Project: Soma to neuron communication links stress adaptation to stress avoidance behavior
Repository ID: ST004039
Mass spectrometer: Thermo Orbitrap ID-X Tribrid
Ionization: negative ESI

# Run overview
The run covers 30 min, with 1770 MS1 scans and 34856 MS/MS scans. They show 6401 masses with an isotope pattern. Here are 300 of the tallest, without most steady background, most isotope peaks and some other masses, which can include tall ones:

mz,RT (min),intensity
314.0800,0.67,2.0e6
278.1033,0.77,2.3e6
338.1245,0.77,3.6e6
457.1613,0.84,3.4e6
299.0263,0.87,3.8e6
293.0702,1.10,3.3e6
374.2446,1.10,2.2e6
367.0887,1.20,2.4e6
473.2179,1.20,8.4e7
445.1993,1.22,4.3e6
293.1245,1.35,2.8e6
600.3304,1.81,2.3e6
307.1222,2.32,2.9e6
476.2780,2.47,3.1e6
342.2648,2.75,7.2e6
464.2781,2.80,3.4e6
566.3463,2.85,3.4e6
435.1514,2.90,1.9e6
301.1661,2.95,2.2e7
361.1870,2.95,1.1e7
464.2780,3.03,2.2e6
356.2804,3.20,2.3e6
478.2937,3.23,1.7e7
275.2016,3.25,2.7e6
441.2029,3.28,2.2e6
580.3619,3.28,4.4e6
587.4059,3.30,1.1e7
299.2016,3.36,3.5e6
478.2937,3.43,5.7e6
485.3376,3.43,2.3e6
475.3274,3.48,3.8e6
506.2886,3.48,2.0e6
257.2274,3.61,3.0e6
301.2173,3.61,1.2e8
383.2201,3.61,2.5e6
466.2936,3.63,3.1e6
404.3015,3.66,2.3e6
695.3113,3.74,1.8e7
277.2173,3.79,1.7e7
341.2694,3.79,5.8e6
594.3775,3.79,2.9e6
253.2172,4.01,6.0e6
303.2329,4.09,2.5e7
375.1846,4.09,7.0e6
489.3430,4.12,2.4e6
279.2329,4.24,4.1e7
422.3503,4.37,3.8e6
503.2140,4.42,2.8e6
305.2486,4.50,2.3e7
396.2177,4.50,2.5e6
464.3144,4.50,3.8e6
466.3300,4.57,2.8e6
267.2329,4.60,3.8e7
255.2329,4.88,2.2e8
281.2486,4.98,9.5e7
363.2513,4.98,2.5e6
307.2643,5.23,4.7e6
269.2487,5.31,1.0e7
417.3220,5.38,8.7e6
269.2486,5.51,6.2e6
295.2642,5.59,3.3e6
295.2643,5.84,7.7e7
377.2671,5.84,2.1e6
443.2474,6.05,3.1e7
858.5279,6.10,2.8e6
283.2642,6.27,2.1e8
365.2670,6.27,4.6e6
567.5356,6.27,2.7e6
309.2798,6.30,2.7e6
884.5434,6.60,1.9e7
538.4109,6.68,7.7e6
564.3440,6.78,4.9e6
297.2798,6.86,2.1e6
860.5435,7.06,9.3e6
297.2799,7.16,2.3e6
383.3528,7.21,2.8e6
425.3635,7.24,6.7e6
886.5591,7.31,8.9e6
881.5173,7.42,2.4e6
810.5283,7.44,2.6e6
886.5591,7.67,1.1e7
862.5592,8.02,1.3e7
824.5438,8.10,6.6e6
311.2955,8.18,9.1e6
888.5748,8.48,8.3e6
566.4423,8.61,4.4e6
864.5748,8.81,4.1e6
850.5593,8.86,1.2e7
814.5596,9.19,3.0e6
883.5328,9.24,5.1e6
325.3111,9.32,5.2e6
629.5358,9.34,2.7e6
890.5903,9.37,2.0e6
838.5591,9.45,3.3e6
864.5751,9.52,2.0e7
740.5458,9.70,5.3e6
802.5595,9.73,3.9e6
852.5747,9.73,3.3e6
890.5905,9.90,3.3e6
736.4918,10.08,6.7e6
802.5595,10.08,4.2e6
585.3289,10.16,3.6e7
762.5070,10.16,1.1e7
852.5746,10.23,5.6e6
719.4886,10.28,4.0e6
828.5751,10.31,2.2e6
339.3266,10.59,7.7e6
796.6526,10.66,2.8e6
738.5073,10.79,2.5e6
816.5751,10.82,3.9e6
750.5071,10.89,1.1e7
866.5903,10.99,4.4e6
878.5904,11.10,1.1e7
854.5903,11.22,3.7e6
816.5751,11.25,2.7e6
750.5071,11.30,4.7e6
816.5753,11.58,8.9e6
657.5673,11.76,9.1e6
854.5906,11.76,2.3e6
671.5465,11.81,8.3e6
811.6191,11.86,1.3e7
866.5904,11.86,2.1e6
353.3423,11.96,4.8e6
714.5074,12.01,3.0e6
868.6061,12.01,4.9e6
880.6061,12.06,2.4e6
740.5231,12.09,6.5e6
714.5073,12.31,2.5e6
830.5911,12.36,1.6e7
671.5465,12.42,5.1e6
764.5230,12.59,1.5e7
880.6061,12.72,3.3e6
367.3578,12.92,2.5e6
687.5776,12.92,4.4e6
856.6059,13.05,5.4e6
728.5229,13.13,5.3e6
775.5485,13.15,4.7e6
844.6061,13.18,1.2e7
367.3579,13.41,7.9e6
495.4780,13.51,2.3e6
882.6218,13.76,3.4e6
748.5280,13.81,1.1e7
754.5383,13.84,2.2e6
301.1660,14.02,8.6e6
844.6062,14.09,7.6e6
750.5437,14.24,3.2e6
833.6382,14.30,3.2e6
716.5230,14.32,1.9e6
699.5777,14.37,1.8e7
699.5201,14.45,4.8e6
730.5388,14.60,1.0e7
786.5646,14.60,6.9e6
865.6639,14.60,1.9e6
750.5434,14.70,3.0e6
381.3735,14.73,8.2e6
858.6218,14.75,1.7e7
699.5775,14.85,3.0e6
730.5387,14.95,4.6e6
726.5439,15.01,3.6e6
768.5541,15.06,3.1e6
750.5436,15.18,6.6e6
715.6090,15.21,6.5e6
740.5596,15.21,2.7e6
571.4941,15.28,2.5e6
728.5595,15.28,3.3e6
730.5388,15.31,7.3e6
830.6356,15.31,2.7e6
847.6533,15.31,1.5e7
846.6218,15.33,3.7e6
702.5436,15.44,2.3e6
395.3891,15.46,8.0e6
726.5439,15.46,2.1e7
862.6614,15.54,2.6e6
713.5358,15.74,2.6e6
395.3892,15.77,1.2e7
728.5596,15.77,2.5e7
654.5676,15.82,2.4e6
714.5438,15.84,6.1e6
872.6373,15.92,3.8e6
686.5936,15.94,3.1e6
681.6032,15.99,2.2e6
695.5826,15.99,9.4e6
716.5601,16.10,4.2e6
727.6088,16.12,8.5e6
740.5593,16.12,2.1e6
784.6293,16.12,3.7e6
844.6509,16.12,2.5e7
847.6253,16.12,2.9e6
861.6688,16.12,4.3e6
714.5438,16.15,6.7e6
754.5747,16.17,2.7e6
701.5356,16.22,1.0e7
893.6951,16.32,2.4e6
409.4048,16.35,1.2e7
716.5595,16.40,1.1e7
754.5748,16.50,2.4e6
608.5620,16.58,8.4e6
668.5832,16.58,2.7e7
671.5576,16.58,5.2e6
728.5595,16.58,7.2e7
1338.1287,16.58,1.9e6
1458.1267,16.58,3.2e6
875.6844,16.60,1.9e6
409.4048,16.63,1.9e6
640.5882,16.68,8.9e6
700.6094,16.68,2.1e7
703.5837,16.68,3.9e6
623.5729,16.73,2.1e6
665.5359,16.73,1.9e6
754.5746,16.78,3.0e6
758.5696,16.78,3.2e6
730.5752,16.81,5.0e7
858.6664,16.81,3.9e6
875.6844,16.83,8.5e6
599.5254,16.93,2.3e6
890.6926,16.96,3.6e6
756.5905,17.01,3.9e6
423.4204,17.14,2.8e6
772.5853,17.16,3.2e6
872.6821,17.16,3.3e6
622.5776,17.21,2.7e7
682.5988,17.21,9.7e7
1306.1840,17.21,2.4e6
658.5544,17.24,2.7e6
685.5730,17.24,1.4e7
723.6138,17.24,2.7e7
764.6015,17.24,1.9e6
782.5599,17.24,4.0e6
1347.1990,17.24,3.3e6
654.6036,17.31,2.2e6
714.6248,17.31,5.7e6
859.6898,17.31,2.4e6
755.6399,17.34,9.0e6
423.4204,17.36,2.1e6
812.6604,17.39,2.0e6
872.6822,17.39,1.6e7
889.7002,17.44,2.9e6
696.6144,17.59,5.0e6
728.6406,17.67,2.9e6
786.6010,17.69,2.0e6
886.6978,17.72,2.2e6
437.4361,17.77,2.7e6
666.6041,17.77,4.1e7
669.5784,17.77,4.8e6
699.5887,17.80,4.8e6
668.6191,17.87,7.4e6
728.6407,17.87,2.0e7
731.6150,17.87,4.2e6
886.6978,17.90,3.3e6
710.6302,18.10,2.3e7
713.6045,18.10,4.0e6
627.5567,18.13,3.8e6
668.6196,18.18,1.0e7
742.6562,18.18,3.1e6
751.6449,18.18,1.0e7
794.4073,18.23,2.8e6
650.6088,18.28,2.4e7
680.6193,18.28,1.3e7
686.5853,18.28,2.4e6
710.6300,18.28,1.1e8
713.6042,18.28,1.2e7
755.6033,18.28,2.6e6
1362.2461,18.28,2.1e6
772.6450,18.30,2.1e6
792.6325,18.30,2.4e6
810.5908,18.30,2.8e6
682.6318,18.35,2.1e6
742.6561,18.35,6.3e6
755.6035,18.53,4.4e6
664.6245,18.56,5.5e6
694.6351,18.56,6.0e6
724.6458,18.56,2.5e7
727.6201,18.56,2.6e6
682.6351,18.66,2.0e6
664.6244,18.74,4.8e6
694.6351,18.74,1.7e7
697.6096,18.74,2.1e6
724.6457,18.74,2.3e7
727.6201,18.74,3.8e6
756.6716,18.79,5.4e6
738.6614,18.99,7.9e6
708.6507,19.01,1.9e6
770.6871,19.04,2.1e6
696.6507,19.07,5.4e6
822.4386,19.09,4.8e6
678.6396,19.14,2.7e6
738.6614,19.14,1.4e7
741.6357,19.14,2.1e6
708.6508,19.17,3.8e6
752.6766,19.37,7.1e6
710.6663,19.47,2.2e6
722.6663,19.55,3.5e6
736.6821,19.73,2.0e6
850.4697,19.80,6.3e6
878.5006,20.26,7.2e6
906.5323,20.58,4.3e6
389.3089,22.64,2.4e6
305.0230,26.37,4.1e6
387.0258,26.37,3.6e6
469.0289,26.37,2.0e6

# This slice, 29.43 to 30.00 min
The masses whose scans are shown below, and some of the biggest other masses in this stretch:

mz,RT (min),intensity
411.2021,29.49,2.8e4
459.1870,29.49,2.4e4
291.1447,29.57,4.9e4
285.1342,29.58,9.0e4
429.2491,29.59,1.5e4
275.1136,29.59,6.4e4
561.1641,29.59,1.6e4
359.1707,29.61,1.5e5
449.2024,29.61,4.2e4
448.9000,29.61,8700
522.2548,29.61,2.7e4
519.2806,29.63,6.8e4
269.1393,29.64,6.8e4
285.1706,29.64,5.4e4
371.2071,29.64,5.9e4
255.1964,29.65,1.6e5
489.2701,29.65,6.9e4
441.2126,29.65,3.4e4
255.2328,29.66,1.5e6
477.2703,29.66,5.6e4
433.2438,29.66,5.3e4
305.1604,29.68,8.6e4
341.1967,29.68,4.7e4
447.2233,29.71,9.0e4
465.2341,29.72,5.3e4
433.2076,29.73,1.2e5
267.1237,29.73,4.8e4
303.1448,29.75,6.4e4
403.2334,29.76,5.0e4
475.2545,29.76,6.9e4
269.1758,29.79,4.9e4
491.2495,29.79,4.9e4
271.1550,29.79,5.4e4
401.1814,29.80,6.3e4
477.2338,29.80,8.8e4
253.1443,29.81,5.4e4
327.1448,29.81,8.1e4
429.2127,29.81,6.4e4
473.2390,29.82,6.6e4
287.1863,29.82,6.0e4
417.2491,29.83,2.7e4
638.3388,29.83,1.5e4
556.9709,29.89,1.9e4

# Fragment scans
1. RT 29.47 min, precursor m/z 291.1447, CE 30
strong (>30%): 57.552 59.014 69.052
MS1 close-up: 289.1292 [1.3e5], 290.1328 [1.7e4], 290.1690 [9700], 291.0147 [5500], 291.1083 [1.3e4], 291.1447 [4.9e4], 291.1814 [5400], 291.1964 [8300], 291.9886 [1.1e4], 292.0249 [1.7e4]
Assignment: Ion formula C13H23O7-; adduct and structure open. Another ion of the same compound would help confirm this.
Peaks: 59.014: C2H3O2-

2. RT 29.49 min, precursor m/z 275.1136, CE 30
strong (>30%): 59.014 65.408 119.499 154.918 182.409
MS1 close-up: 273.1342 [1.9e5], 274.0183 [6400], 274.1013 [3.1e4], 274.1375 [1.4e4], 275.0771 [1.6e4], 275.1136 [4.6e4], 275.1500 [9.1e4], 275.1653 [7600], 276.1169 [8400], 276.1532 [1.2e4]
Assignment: Ion formula C12H19O7-; adduct and structure open. This scan alone may not settle the call. The spectrum may be mixed.

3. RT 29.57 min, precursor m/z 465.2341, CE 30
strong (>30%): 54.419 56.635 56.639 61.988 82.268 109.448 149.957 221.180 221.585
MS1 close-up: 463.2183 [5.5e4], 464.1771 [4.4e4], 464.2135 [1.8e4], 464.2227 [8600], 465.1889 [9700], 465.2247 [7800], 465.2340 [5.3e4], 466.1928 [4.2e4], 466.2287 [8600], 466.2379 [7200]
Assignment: Tentative composition C21H37O11-. Another ion of the same compound would help confirm this. Much of the strong signal is not assigned to this ion.

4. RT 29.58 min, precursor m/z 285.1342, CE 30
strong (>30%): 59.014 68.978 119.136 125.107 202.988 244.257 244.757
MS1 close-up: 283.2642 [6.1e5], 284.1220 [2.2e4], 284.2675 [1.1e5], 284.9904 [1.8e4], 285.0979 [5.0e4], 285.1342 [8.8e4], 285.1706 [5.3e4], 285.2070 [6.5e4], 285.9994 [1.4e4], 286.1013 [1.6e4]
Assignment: Tentative composition C14H21O6-. This scan alone may not settle the call. The spectrum may be mixed.

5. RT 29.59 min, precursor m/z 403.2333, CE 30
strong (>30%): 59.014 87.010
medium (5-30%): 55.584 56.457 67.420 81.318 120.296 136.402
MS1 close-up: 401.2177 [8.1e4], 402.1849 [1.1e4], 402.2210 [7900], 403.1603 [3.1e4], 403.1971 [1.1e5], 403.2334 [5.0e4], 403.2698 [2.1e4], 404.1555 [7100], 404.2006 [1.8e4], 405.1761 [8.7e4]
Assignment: Ion formula C20H35O8-; adduct and structure open. Much of the strong signal is not assigned to this ion. The spectrum may be mixed.

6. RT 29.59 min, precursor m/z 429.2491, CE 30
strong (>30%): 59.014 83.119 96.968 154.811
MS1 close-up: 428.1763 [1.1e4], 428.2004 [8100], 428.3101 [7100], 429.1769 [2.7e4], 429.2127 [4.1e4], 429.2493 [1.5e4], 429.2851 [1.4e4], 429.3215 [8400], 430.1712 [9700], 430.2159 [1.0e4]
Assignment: Tentative composition C22H37O8-. Much of the strong signal is not assigned to this ion. The spectrum may be mixed.

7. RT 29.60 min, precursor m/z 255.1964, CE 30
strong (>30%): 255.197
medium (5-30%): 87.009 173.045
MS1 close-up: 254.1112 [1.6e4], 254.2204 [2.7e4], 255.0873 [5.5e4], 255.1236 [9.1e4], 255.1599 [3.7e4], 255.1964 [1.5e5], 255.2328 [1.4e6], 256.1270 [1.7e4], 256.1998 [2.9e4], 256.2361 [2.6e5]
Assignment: Tentative composition C15H27O3-. The spectrum may be mixed.
Peaks: 255.197: C15H27O3- (precursor); 87.009: C3H3O3-

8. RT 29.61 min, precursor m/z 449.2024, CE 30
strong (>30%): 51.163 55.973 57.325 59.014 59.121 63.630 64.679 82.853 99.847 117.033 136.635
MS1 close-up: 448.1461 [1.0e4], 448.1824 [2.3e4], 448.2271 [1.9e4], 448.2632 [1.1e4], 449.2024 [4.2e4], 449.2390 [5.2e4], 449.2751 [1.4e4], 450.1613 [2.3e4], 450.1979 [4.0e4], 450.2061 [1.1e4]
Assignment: Tentative composition C20H33O11-. Another ion of the same compound would help confirm this. Much of the strong signal is not assigned to this ion. The spectrum may be mixed.

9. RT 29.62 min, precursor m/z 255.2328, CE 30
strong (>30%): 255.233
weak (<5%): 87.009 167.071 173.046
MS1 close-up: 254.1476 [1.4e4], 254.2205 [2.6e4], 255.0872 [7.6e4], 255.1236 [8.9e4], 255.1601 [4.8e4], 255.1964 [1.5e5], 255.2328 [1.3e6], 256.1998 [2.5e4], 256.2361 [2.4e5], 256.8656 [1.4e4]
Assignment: Tentative composition C16H31O2-. This scan alone may not settle the call.

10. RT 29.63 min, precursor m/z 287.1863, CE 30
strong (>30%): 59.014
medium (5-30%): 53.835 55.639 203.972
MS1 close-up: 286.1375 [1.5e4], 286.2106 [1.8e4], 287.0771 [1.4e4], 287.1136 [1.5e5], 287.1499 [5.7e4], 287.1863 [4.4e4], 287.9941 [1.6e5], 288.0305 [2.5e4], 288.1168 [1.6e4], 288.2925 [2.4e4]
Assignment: Tentative composition C15H27O5-. The spectrum may be mixed.
Peaks: 59.014: C2H3O2-

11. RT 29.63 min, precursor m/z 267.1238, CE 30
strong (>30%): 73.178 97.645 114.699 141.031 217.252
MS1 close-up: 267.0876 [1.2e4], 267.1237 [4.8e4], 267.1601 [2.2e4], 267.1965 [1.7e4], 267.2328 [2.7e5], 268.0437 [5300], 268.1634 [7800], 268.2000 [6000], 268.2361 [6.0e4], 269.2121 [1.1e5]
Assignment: Tentative composition C14H19O5-. Another ion of the same compound would help confirm this. The spectrum may be mixed.

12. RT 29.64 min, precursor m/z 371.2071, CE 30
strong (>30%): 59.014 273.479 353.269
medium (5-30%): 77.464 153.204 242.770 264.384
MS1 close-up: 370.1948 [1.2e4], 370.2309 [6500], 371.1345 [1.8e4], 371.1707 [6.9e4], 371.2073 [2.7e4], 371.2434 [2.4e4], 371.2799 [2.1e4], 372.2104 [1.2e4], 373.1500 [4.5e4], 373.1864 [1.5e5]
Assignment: Ion formula C19H31O7-; adduct and structure open. Much of the strong signal is not assigned to this ion. The spectrum may be mixed.

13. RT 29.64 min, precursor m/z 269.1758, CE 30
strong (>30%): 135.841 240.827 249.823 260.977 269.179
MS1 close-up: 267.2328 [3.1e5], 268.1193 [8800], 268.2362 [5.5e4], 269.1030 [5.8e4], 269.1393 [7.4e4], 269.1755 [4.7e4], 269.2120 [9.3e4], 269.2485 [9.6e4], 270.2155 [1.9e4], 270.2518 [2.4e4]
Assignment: Tentative composition C15H25O4-. This scan alone may not settle the call. The spectrum may be mixed.

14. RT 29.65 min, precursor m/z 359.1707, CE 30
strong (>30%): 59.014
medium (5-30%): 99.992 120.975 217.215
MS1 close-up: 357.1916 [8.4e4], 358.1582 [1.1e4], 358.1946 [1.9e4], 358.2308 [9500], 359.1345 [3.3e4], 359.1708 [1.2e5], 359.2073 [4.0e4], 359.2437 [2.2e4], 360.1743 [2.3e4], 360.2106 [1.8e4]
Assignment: Tentative composition C17H27O8-.
Peaks: 59.014: C2H3O2-

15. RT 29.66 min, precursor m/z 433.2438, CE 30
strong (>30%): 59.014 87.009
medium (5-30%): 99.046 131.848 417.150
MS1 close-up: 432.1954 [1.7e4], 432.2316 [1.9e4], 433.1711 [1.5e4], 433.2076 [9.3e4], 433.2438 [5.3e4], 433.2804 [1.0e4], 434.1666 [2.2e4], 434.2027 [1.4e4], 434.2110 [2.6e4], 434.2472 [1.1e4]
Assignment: Tentative composition C21H37O9-. The spectrum may be mixed.
Peaks: 99.046: C5H7O2-; 87.009: C3H3O3-; 59.014: C2H3O2-

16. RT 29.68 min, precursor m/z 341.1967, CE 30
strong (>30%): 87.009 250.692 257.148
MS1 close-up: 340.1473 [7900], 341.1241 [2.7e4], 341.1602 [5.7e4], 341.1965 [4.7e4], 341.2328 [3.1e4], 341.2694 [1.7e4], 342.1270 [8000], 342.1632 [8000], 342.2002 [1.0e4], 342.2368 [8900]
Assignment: Ion formula C18H29O6-; adduct and structure open. This scan alone may not settle the call. Much of the strong signal is not assigned to this ion. The spectrum may be mixed.

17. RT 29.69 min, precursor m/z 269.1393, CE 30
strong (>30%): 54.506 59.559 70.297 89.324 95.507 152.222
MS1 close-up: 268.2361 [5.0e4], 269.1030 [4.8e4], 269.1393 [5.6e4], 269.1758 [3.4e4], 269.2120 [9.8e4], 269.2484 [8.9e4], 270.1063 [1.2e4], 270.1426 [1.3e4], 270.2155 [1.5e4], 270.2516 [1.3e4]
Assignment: Tentative composition C14H21O5-. This scan alone may not settle the call. The spectrum may be mixed.

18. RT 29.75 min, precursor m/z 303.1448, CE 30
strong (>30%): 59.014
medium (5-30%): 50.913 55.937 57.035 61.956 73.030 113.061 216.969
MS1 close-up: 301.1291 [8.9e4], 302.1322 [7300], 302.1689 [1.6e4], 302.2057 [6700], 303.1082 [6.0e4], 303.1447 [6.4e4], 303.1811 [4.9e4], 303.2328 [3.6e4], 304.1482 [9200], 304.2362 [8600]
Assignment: Tentative composition C14H23O7-. The spectrum may be mixed.
Peaks: 113.061: C6H9O2-; 73.030: C3H5O2-; 59.014: C2H3O2-; 57.035: C3H5O-

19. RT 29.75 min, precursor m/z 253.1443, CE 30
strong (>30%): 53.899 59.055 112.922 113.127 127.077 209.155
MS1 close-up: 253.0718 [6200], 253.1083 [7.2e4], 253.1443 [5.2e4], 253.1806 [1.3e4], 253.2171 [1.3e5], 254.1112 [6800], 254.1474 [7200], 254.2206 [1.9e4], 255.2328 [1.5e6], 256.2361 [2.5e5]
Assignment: Ion formula C14H21O4-; adduct and structure open. The spectrum may be mixed.

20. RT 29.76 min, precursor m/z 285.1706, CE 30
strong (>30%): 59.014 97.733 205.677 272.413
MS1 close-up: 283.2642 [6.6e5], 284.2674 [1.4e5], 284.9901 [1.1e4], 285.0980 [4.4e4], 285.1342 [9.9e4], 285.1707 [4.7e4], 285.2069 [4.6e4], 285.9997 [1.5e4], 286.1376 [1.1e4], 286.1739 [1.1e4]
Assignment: Ion formula C15H25O5-; adduct and structure open. This scan alone may not settle the call. The spectrum may be mixed.

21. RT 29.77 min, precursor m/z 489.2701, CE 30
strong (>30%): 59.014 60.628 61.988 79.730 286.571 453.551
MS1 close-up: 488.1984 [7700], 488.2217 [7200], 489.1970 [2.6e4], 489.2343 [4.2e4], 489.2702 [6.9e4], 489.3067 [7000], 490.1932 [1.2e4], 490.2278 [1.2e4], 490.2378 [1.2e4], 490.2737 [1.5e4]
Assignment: Tentative composition C24H41O10-. Another ion of the same compound would help confirm this. Much of the strong signal is not assigned to this ion. The spectrum may be mixed.

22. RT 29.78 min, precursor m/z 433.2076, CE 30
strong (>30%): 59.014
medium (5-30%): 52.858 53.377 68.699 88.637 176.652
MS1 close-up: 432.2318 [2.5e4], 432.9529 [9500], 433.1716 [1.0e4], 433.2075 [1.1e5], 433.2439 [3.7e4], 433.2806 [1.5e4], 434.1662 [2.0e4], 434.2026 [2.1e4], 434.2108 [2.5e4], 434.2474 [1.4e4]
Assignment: Ion formula C20H33O10-; adduct and structure open. This scan alone may not settle the call. Much of the strong signal is not assigned to this ion.

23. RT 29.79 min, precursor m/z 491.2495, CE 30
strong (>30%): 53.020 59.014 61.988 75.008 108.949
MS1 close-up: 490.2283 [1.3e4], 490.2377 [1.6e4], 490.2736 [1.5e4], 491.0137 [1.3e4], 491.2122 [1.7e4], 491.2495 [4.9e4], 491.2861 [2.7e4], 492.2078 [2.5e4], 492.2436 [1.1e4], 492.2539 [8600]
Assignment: Tentative composition C23H39O11-. This scan alone may not settle the call. Much of the strong signal is not assigned to this ion. The spectrum may be mixed.

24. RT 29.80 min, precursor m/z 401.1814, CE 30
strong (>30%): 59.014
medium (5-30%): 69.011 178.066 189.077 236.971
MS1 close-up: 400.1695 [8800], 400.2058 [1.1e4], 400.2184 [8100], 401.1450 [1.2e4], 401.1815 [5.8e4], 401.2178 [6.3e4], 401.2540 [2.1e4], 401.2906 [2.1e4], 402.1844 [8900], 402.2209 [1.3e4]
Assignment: Tentative composition C19H29O9-. The spectrum may be mixed.
Peaks: 189.077: C8H13O5-; 59.014: C2H3O2-

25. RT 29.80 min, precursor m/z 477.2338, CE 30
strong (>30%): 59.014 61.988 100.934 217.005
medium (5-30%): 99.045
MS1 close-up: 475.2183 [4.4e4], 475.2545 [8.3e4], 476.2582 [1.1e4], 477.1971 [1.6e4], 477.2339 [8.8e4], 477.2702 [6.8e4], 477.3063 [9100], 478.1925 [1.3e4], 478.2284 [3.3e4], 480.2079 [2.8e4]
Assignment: Tentative composition C22H37O11-. This scan alone may not settle the call. The spectrum may be mixed.
Peaks: 99.045: C5H7O2-; 59.014: C2H3O2-

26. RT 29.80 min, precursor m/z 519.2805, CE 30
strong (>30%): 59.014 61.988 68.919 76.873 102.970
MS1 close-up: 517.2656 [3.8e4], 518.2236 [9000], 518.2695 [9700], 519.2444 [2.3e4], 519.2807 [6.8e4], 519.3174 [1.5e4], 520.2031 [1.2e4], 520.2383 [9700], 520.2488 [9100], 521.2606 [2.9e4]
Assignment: Tentative composition C25H43O11-. Another ion of the same compound would help confirm this. Much of the strong signal is not assigned to this ion.

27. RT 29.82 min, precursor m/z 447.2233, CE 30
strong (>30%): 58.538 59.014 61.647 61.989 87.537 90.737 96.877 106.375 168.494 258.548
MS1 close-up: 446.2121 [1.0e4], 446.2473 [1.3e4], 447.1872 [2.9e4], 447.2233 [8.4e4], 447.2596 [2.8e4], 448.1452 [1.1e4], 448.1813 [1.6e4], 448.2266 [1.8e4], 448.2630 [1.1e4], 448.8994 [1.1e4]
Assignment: Tentative composition C21H35O10-. Much of the strong signal is not assigned to this ion.

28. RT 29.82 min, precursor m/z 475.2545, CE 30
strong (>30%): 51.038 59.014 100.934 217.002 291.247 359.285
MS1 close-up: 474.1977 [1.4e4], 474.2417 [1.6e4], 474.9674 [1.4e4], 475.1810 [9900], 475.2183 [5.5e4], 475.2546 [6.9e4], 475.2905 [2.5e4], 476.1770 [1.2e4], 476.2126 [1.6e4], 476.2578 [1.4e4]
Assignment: Tentative composition C23H39O10-. Another ion of the same compound would help confirm this. Much of the strong signal is not assigned to this ion. The spectrum may be mixed.

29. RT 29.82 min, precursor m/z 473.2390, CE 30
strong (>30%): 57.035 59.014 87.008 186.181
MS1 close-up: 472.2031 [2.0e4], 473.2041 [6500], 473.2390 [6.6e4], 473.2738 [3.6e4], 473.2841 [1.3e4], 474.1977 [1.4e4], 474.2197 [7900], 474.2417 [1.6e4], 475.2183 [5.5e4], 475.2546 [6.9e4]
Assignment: Tentative composition C23H37O10-.
Peaks: 87.008: C3H3O3-; 59.014: C2H3O2-; 57.035: C3H5O-

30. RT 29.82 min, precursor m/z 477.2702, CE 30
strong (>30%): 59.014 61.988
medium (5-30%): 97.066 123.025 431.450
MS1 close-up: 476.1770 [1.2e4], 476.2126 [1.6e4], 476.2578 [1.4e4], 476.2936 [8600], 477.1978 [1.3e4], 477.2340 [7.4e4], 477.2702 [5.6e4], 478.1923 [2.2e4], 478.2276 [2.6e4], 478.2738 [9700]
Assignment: Tentative composition C23H41O10-. Another ion of the same compound would help confirm this. The spectrum may be mixed.
Peaks: 97.066: C6H9O-; 59.014: C2H3O2-

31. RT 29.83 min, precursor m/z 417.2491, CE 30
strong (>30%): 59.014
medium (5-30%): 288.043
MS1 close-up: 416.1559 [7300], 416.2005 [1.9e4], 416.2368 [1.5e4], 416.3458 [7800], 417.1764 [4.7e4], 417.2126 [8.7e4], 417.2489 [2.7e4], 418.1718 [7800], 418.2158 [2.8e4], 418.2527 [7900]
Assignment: Tentative composition C21H37O8-. This scan alone may not settle the call. The spectrum may be mixed.
Peaks: 59.014: C2H3O2-

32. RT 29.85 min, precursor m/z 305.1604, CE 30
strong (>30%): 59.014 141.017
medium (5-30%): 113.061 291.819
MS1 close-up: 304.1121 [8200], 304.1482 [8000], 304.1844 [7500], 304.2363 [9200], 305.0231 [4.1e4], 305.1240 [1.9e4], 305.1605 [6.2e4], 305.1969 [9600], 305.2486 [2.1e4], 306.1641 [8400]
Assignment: Tentative composition C14H25O7-. This scan alone may not settle the call. The spectrum may be mixed.
Peaks: 113.061: C6H9O2-; 59.014: C2H3O2-

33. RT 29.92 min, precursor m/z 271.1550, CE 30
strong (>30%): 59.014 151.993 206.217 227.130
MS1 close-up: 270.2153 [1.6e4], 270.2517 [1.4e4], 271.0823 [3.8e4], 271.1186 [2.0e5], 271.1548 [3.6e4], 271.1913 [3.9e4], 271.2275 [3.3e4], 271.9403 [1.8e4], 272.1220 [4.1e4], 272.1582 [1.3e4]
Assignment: Ion formula C14H23O5-; adduct and structure open. The spectrum may be mixed.

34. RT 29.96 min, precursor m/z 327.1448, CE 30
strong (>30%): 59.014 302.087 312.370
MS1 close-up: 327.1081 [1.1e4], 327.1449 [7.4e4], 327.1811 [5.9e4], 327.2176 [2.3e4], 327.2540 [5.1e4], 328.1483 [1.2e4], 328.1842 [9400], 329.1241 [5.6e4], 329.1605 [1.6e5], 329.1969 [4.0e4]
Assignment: Tentative composition C16H23O7-. The spectrum may be mixed.

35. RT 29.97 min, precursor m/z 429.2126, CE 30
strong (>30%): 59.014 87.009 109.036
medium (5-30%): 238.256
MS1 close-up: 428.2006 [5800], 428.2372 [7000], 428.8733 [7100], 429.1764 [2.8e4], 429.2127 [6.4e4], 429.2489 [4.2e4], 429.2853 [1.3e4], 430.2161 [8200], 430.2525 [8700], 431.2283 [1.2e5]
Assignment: Ion formula C21H33O9-; adduct and structure open. Another ion of the same compound would help confirm this.
Peaks: 87.009: C3H3O3-; 59.014: C2H3O2-

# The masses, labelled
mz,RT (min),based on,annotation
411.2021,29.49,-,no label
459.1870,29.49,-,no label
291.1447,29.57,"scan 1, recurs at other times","probably C13H23O7- (perhaps background, or a peak's tail)"
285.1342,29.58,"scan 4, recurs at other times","tentatively C14H21O6- (the spectrum may be mixed) (perhaps background, or a peak's tail)"
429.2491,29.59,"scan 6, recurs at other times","tentatively C22H37O8- (the spectrum may be mixed) (perhaps background, or a peak's tail)"
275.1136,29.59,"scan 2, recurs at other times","probably C12H19O7- (the spectrum may be mixed) (perhaps background, or a peak's tail)"
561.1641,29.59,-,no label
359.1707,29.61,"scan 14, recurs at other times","tentatively C17H27O8- (perhaps background, or a peak's tail)"
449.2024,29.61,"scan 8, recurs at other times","tentatively C20H33O11- (the spectrum may be mixed) (perhaps background, or a peak's tail)"
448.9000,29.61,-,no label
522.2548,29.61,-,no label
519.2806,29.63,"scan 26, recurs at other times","tentatively C25H43O11- (the spectrum may be mixed) (perhaps background, or a peak's tail)"
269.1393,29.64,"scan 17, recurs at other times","tentatively C14H21O5- (the spectrum may be mixed) (perhaps background, or a peak's tail)"
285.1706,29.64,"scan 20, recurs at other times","probably C15H25O5- (the spectrum may be mixed) (perhaps background, or a peak's tail)"
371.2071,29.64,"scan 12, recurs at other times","probably C19H31O7- (the spectrum may be mixed) (perhaps background, or a peak's tail)"
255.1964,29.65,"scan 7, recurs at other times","tentatively C15H27O3- (the spectrum may be mixed) (perhaps background, or a peak's tail)"
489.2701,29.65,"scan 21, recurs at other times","tentatively C24H41O10- (the spectrum may be mixed) (perhaps background, or a peak's tail)"
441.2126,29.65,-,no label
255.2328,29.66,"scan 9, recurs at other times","tentatively C16H31O2- (perhaps background, or a peak's tail)"
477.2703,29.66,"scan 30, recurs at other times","tentatively C23H41O10- (the spectrum may be mixed) (perhaps background, or a peak's tail)"
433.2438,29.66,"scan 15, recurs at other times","tentatively C21H37O9- (the spectrum may be mixed) (perhaps background, or a peak's tail)"
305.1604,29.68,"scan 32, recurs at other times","tentatively C14H25O7- (the spectrum may be mixed) (perhaps background, or a peak's tail)"
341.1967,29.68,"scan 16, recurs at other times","probably C18H29O6- (the spectrum may be mixed) (perhaps background, or a peak's tail)"
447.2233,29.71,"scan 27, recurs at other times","tentatively C21H35O10- (the spectrum may be mixed) (perhaps background, or a peak's tail)"
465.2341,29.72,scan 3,tentatively C21H37O11- (the spectrum may be mixed)
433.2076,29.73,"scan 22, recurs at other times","probably C20H33O10- (the spectrum may be mixed) (perhaps background, or a peak's tail)"
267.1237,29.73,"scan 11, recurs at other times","tentatively C14H19O5- (the spectrum may be mixed) (perhaps background, or a peak's tail)"
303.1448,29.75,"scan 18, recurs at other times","tentatively C14H23O7- (the spectrum may be mixed) (perhaps background, or a peak's tail)"
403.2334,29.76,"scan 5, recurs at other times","probably C20H35O8- (the spectrum may be mixed) (perhaps background, or a peak's tail)"
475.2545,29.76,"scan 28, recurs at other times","tentatively C23H39O10- (the spectrum may be mixed) (perhaps background, or a peak's tail)"
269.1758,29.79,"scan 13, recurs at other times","tentatively C15H25O4- (the spectrum may be mixed) (perhaps background, or a peak's tail)"
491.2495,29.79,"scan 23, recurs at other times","tentatively C23H39O11- (the spectrum may be mixed) (perhaps background, or a peak's tail)"
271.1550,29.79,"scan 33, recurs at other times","probably C14H23O5- (the spectrum may be mixed) (perhaps background, or a peak's tail)"
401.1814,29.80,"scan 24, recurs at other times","tentatively C19H29O9- (the spectrum may be mixed) (perhaps background, or a peak's tail)"
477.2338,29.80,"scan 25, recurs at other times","tentatively C22H37O11- (the spectrum may be mixed) (perhaps background, or a peak's tail)"
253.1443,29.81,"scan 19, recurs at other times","probably C14H21O4- (the spectrum may be mixed) (perhaps background, or a peak's tail)"
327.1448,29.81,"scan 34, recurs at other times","tentatively C16H23O7- (the spectrum may be mixed) (perhaps background, or a peak's tail)"
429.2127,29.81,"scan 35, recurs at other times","probably C21H33O9- (perhaps background, or a peak's tail)"
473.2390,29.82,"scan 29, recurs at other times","tentatively C23H37O10- (perhaps background, or a peak's tail)"
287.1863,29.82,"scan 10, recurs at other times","tentatively C15H27O5- (the spectrum may be mixed) (perhaps background, or a peak's tail)"
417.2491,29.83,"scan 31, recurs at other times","tentatively C21H37O8- (the spectrum may be mixed) (perhaps background, or a peak's tail)"
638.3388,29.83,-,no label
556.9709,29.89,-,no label